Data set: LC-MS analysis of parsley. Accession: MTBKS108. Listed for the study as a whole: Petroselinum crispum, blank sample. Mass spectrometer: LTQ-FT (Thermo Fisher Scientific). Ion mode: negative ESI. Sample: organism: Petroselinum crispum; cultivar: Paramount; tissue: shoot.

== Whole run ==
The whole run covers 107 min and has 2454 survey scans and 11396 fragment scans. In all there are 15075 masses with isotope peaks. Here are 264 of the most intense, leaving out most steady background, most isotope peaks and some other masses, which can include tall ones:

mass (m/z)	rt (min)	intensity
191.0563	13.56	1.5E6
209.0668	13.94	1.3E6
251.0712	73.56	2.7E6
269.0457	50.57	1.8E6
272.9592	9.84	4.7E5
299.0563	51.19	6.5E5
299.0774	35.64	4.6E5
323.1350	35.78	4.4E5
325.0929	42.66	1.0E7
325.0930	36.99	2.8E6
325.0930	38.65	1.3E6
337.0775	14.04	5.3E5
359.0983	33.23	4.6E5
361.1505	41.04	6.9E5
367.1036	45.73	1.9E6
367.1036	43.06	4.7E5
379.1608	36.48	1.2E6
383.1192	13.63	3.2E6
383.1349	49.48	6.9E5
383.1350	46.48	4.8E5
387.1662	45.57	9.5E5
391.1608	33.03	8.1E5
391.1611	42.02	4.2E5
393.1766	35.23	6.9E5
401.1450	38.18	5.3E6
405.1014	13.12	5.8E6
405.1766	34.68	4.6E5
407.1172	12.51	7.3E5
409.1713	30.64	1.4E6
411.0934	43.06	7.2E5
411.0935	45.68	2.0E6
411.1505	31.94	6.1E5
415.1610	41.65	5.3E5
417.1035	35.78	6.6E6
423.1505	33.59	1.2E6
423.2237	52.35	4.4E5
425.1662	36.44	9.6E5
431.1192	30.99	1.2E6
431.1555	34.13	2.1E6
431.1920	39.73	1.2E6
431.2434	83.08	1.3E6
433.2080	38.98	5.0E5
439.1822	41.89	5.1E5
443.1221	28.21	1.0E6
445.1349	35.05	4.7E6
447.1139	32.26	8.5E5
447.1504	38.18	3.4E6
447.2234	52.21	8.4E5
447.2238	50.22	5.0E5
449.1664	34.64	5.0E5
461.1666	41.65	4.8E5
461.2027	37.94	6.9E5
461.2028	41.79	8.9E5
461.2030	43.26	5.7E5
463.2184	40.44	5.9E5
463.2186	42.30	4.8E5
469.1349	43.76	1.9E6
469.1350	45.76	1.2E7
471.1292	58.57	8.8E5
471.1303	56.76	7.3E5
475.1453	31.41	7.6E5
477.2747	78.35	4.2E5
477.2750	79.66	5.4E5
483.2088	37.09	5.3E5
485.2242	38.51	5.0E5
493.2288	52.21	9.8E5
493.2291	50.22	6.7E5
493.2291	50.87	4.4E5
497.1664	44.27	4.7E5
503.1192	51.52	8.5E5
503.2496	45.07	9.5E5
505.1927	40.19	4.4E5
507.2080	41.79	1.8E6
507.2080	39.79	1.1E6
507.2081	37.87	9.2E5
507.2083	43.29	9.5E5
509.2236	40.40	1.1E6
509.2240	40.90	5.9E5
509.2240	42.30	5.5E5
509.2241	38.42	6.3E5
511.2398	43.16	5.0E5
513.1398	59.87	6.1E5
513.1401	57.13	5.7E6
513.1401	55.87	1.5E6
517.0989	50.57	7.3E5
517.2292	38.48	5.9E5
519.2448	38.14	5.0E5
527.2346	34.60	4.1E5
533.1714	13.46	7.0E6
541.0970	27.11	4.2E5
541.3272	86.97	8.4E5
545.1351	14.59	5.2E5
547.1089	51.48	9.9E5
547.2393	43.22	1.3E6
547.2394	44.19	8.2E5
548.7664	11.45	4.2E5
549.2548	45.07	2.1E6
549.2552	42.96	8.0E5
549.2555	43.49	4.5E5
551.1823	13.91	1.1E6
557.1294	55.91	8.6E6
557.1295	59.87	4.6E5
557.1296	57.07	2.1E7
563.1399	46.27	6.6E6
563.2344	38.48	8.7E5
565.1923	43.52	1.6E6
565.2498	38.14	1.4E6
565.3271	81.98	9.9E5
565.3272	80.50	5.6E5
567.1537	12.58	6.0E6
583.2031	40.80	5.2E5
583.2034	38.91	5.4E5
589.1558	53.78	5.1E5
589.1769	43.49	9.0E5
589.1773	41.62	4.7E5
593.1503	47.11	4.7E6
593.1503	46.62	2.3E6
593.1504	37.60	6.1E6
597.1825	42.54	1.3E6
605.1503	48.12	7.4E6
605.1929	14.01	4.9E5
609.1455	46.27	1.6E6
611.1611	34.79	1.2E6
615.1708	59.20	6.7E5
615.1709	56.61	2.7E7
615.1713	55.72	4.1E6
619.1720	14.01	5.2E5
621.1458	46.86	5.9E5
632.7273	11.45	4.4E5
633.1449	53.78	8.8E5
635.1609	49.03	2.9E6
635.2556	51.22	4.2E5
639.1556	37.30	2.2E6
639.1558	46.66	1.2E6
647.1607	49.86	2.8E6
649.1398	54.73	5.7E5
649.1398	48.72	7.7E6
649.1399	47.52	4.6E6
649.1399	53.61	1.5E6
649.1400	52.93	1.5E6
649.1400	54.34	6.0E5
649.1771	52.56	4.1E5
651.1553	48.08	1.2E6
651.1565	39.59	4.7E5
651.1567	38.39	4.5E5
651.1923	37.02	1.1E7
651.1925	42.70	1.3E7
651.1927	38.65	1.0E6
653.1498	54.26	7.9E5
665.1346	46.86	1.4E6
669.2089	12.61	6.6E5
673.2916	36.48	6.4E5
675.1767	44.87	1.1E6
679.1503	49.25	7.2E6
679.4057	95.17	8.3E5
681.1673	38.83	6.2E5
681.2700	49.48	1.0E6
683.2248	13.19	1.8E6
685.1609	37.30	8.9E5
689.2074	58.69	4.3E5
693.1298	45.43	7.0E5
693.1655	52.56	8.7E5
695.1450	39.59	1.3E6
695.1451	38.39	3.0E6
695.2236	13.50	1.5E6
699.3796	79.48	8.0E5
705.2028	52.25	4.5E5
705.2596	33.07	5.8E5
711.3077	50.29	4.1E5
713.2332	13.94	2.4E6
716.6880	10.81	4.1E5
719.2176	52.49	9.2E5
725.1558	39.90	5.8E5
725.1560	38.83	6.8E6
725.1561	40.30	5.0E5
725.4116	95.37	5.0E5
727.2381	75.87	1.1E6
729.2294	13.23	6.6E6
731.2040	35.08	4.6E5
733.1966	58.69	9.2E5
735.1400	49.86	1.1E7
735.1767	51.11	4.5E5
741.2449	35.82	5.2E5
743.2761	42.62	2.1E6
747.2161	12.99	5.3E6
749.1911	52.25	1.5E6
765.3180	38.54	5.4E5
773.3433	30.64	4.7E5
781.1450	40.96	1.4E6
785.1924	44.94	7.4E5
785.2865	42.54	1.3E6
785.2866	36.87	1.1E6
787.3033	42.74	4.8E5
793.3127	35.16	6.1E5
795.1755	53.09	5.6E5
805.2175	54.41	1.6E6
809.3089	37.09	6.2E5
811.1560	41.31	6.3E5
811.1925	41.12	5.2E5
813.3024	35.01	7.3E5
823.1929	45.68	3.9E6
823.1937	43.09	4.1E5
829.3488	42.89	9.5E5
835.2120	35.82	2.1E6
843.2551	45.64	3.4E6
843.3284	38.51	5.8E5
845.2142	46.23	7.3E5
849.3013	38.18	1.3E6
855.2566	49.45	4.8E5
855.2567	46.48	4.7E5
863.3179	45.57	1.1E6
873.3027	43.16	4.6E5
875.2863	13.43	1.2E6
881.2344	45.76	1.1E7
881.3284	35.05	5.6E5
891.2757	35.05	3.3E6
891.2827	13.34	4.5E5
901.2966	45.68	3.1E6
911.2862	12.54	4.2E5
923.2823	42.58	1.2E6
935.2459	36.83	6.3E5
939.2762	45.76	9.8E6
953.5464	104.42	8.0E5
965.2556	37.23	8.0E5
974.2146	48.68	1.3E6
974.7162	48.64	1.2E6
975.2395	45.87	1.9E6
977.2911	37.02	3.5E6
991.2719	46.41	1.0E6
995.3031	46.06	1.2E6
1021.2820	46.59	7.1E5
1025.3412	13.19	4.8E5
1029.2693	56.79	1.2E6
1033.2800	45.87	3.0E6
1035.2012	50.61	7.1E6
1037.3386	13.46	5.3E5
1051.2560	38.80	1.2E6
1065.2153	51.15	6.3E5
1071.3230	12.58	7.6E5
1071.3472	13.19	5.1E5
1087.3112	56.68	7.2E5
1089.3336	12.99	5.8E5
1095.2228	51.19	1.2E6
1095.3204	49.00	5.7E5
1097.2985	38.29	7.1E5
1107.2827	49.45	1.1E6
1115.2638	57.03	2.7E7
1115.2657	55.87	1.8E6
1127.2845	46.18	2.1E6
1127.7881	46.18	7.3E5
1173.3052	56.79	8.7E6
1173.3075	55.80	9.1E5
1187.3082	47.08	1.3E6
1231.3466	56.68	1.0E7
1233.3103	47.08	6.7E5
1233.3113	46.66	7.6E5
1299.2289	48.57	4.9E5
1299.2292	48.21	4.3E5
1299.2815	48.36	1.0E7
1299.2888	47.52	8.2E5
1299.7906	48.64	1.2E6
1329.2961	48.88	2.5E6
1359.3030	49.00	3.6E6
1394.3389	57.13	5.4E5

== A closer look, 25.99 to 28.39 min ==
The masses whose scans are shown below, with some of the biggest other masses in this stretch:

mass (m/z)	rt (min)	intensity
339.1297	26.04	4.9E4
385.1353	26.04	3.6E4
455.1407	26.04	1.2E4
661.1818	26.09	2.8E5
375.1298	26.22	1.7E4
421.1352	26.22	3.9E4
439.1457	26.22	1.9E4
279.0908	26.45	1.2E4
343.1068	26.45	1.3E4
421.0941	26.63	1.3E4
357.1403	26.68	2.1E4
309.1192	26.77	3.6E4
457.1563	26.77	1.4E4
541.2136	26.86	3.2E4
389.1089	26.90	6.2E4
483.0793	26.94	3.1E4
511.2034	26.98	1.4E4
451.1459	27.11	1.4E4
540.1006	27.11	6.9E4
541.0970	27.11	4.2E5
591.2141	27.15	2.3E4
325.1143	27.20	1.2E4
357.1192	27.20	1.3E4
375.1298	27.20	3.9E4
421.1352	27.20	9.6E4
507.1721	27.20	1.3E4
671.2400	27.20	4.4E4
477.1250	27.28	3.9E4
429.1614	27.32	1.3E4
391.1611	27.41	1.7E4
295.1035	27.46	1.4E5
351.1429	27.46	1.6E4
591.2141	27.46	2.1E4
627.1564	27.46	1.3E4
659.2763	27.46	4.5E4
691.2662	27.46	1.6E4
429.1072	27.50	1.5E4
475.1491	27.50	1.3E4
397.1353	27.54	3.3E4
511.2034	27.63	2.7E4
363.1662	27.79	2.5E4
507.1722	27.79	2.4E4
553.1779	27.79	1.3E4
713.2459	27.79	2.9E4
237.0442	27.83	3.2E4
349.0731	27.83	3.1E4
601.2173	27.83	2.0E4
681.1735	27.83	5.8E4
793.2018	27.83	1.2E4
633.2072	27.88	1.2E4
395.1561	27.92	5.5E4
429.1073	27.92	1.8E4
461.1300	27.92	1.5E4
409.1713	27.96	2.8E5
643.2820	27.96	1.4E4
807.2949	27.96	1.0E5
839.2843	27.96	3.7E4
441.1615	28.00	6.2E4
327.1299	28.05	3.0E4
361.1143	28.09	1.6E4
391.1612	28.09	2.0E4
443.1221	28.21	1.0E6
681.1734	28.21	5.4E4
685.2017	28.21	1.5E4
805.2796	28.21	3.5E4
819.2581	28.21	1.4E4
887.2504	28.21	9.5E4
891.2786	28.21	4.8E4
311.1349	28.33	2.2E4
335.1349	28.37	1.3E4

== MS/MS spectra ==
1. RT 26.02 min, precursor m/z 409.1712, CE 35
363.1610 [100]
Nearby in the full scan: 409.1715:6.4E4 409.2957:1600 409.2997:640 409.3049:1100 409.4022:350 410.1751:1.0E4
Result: The ion is C17H29O11-. This scan alone may not settle the call.

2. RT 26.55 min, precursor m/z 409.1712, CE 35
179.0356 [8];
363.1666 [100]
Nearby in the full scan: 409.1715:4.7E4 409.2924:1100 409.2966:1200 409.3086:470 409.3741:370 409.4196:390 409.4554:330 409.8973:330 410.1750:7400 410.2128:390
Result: Best ion formula, uncertain: C17H29O11-. This scan alone may not settle the call.
Annotated peaks: 363.1666 = C16H27O9- loss of CH2O2 | 179.0356 = C9H7O4-

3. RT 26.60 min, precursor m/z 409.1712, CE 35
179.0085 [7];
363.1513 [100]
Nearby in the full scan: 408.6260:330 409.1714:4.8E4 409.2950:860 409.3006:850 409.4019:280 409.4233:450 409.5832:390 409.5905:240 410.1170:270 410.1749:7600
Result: Best ion formula, uncertain: C17H29O11-. This scan alone may not settle the call. Some main peaks are unassigned, so the spectrum may be mixed.

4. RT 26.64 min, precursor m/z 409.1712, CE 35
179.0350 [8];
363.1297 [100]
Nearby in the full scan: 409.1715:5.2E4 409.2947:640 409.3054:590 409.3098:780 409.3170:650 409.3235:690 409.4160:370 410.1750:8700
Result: Best ion formula, uncertain: C17H29O11-. This scan alone may not settle the call.
Annotated peaks: 363.1297 = C15H23O10- loss of C2H6O | 179.0350 = C9H7O4-

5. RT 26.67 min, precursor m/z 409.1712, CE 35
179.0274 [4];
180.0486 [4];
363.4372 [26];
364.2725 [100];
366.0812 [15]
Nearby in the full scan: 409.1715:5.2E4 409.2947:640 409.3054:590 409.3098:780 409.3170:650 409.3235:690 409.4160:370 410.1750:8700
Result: Best ion formula, uncertain: C17H29O11-. This scan alone may not settle the call. Some main peaks are unassigned, so the spectrum may be mixed.

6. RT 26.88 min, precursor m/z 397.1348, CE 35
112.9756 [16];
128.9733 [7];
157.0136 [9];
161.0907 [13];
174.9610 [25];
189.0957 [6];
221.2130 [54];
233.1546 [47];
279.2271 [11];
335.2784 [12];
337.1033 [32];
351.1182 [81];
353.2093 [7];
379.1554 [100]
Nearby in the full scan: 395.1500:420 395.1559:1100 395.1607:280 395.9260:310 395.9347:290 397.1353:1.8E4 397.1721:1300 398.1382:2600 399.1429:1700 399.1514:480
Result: Best ion formula, uncertain: C15H25O12-. This ion alone may not settle the call. Some main peaks are unassigned, so the spectrum may be mixed.

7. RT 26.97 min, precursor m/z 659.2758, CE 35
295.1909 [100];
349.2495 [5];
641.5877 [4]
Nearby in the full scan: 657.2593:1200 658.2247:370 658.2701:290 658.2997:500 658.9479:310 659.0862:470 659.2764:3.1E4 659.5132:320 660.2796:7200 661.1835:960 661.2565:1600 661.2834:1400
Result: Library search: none. Formula candidates: C40H39N2O7- 0.24.

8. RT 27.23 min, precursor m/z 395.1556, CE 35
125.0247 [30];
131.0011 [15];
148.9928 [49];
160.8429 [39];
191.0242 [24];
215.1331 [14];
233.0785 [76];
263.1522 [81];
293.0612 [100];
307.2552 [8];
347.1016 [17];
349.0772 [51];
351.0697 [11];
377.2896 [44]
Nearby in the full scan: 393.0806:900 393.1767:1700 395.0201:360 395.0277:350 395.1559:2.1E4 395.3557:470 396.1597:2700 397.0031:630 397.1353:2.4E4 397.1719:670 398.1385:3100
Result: Best ion formula, uncertain: C16H27O11-. This ion alone may not settle the call. Some main peaks are unassigned, so the spectrum may be mixed.

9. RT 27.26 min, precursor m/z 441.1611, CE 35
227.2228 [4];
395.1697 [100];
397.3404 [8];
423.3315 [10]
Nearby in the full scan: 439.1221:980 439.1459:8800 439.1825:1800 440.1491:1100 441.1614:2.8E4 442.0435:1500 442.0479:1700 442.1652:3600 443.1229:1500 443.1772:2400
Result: Best ion formula, uncertain: C17H29O13-. This scan alone may not settle the call. Some main peaks are unassigned, so the spectrum may be mixed.

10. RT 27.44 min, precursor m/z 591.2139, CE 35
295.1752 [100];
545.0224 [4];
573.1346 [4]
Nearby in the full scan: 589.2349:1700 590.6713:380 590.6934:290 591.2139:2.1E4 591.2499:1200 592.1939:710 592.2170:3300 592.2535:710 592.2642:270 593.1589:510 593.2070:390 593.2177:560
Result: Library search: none. Formula candidates: C22H39O18- 0.60; C35H31N2O7- 0.12.

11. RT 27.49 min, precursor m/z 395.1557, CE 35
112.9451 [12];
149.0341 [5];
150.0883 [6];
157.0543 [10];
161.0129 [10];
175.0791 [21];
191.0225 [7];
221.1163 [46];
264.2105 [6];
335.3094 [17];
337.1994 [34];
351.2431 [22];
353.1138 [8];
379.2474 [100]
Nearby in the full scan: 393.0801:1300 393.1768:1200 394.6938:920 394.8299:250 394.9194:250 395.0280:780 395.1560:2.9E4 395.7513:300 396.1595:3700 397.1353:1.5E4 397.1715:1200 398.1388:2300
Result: Best ion formula, uncertain: C16H27O11-. This ion alone may not settle the call. Some main peaks are unassigned, so the spectrum may be mixed.

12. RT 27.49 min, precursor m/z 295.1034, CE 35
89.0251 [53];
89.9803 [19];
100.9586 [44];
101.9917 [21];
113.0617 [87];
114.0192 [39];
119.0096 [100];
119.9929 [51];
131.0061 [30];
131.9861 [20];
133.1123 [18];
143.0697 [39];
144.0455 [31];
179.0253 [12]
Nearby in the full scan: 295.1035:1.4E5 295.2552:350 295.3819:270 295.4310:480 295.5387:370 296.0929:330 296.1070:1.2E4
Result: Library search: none. No formula scored well.

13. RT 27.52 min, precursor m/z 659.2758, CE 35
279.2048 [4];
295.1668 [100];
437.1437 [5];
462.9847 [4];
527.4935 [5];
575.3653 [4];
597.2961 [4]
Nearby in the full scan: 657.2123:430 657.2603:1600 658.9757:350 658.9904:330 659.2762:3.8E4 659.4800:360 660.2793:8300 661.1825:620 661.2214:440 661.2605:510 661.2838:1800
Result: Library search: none. Formula candidates: C38H41F2N2O4S- 0.38.

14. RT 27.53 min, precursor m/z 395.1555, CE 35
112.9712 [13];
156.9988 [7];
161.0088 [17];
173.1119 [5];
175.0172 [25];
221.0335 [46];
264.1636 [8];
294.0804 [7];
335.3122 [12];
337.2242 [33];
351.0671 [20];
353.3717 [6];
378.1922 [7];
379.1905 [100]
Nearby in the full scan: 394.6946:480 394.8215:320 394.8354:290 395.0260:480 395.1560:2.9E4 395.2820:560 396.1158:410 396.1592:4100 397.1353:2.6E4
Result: Best ion formula, uncertain: C16H27O11-. This ion alone may not settle the call. Some main peaks are unassigned, so the spectrum may be mixed.

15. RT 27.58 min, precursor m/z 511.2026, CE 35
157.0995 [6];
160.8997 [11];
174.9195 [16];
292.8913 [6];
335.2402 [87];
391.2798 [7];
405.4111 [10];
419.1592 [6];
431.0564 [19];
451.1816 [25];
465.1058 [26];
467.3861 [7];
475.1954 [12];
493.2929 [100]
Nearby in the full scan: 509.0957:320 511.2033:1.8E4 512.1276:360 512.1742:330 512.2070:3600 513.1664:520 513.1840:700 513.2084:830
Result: Best ion formula, uncertain: C21H35O14-. Some main peaks are unassigned, so the spectrum may be mixed.

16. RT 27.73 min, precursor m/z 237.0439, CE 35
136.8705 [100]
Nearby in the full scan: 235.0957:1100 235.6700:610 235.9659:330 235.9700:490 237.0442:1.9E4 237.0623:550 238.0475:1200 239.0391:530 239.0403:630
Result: Likely inorganic or metal-containing ion.

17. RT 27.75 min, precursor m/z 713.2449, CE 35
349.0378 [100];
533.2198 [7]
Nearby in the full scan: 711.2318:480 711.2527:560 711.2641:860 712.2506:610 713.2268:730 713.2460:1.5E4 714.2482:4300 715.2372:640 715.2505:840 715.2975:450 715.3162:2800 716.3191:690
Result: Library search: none. Formula candidates: C37H45O10S2- 0.15.

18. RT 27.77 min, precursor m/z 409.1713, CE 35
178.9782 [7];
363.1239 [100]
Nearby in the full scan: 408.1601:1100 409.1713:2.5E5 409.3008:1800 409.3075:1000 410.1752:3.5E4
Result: The ion is C17H29O11-. This scan alone may not settle the call. Some main peaks are unassigned, so the spectrum may be mixed.

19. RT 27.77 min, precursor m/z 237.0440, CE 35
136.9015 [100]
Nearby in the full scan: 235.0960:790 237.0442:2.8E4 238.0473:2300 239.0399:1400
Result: Likely inorganic or metal-containing ion.

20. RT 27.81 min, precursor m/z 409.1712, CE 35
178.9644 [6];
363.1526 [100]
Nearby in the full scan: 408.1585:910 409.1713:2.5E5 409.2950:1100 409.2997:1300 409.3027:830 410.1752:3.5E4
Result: The ion is C17H29O11-. This scan alone may not settle the call. Some main peaks are unassigned, so the spectrum may be mixed.

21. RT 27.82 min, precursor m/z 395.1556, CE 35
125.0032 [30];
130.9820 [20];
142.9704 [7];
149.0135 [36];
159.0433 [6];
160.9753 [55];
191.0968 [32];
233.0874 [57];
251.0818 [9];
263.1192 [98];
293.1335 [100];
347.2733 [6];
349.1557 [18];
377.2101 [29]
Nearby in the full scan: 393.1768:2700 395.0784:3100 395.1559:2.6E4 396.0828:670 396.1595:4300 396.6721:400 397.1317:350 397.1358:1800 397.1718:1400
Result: Best ion formula, uncertain: C16H27O11-. This scan alone may not settle the call. Some main peaks are unassigned, so the spectrum may be mixed.

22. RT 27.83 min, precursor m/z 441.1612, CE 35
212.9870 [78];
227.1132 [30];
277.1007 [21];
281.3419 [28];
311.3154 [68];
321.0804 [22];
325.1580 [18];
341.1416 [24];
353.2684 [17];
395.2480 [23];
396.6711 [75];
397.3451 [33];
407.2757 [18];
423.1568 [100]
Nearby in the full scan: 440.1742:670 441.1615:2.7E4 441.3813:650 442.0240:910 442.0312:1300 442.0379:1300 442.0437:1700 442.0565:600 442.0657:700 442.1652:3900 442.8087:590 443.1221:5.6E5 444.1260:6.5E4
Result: Best ion formula, uncertain: C17H29O13-. This ion alone may not settle the call. Some main peaks are unassigned, so the spectrum may be mixed.

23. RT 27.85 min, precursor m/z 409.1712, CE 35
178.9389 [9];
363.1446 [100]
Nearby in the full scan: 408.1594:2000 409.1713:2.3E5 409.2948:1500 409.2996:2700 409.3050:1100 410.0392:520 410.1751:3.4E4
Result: The ion is C17H29O11-. This scan alone may not settle the call. Some main peaks are unassigned, so the spectrum may be mixed.

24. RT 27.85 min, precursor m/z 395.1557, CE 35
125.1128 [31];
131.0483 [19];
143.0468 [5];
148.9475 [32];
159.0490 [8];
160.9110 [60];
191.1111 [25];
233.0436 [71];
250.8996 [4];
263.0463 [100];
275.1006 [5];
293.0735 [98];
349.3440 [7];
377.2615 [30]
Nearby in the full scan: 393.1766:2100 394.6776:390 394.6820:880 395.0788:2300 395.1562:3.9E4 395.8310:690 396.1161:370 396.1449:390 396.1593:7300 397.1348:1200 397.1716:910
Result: Best ion formula, uncertain: C16H27O11-. This scan alone may not settle the call. Some main peaks are unassigned, so the spectrum may be mixed.

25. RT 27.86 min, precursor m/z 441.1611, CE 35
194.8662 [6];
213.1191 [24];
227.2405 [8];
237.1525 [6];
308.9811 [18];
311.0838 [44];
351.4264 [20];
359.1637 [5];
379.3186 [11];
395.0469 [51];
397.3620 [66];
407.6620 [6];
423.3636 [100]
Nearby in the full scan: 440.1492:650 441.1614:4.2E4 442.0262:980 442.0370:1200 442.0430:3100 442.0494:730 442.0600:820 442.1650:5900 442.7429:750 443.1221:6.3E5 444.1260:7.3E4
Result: Best ion formula, uncertain: C17H29O13-. This ion alone may not settle the call. Some main peaks are unassigned, so the spectrum may be mixed.

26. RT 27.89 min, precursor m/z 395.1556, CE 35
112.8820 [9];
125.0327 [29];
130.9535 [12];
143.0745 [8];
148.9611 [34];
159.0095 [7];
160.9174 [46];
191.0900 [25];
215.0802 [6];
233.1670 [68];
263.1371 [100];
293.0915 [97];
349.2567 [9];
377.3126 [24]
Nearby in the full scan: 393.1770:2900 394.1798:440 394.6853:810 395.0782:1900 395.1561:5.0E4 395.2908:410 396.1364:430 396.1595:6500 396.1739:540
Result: Best ion formula, uncertain: C16H27O11-. This scan alone may not settle the call. Some main peaks are unassigned, so the spectrum may be mixed.

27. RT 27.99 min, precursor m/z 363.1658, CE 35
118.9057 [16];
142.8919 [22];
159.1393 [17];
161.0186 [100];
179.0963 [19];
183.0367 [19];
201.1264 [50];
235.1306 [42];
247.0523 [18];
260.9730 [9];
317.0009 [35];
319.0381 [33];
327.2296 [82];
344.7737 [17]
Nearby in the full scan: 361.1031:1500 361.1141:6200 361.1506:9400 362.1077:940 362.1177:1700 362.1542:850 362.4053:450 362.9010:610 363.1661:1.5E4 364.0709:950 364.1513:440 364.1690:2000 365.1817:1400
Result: Best ion formula, uncertain: C16H27O9-. This ion alone may not settle the call. Some main peaks are unassigned, so the spectrum may be mixed.

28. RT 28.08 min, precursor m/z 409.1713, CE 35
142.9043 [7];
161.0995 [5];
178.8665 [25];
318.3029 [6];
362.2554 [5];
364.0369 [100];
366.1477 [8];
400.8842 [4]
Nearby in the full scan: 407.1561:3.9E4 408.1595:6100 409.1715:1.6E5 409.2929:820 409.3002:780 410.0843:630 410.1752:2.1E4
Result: The ion is C17H29O11-. This scan alone may not settle the call. Some main peaks are unassigned, so the spectrum may be mixed.

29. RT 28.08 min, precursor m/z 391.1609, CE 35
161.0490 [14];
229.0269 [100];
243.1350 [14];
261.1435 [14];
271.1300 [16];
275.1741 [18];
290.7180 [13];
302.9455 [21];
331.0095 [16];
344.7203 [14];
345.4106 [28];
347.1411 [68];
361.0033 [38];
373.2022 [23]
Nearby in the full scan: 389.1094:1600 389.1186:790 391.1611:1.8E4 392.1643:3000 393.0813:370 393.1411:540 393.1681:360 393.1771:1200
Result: The ion is C17H27O10-. This ion alone may not settle the call. Some main peaks are unassigned, so the spectrum may be mixed.

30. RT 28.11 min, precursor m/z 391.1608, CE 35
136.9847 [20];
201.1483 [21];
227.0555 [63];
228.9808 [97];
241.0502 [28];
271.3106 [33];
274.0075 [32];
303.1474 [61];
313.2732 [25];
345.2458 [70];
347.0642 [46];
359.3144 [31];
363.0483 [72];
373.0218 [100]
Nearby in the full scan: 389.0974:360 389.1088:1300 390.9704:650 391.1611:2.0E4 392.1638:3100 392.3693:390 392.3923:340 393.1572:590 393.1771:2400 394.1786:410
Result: Best ion formula, uncertain: C17H27O10-. This ion alone may not settle the call. Some main peaks are unassigned, so the spectrum may be mixed.

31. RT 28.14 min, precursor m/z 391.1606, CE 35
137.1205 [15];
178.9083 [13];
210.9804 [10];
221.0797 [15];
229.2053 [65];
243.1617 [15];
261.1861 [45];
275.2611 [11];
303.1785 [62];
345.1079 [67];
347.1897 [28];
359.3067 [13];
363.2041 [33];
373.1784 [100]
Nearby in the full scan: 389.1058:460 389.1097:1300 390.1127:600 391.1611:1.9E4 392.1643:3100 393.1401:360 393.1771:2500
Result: The ion is C17H27O10-. This ion alone may not settle the call. Some main peaks are unassigned, so the spectrum may be mixed.

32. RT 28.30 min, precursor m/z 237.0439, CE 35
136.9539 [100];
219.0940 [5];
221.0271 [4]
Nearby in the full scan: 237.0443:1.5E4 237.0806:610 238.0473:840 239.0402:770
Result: Likely inorganic or metal-containing ion.

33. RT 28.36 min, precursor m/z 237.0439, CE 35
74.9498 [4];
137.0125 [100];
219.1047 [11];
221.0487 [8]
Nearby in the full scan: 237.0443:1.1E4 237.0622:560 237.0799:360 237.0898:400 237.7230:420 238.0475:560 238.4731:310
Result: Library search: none. Formula candidates: C11H10ClN2O2- 0.45.

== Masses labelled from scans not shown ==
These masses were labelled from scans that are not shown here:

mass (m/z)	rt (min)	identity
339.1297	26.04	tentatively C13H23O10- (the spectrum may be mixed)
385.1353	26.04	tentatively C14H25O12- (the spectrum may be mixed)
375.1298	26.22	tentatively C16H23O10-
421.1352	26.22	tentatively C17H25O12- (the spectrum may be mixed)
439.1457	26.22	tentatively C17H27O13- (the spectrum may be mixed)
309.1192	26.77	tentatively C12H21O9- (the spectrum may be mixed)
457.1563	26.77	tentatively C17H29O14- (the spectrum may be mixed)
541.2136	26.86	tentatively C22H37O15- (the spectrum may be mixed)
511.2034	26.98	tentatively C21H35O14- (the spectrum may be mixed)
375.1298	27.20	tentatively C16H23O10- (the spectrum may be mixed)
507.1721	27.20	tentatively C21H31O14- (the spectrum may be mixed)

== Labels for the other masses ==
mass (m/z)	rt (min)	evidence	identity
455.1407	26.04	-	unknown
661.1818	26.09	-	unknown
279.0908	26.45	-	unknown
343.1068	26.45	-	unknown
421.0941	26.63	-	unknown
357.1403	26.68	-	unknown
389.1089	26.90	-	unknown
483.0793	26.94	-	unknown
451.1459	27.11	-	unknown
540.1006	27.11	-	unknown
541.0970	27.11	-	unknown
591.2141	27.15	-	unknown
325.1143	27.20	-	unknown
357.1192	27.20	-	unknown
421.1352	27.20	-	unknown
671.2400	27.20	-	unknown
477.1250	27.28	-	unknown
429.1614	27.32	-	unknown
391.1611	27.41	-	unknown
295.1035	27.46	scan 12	unknown
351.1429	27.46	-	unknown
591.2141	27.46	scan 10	unknown
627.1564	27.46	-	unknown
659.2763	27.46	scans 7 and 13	unknown
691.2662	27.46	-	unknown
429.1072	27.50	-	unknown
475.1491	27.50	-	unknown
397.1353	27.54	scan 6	tentatively C15H25O12- (the spectrum may be mixed)
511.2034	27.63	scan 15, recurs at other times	tentatively C21H35O14- (the spectrum may be mixed) (perhaps background, or a peak's tail)
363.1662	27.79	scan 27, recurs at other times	tentatively C16H27O9- (the spectrum may be mixed) (perhaps background, or a peak's tail)
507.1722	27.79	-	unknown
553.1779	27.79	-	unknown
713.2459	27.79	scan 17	unknown
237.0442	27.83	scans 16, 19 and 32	probably an inorganic or metal-containing ion
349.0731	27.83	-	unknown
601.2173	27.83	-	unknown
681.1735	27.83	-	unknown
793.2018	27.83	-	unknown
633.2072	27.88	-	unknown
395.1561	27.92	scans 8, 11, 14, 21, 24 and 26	tentatively C16H27O11- (the spectrum may be mixed)
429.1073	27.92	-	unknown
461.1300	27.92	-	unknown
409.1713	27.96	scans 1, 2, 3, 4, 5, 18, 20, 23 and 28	probably C17H29O11-
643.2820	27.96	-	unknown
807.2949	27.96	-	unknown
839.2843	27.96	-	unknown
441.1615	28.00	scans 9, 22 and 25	tentatively C17H29O13- (the spectrum may be mixed)
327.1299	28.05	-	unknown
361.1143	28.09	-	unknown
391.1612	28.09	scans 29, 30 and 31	probably C17H27O10- (the spectrum may be mixed)
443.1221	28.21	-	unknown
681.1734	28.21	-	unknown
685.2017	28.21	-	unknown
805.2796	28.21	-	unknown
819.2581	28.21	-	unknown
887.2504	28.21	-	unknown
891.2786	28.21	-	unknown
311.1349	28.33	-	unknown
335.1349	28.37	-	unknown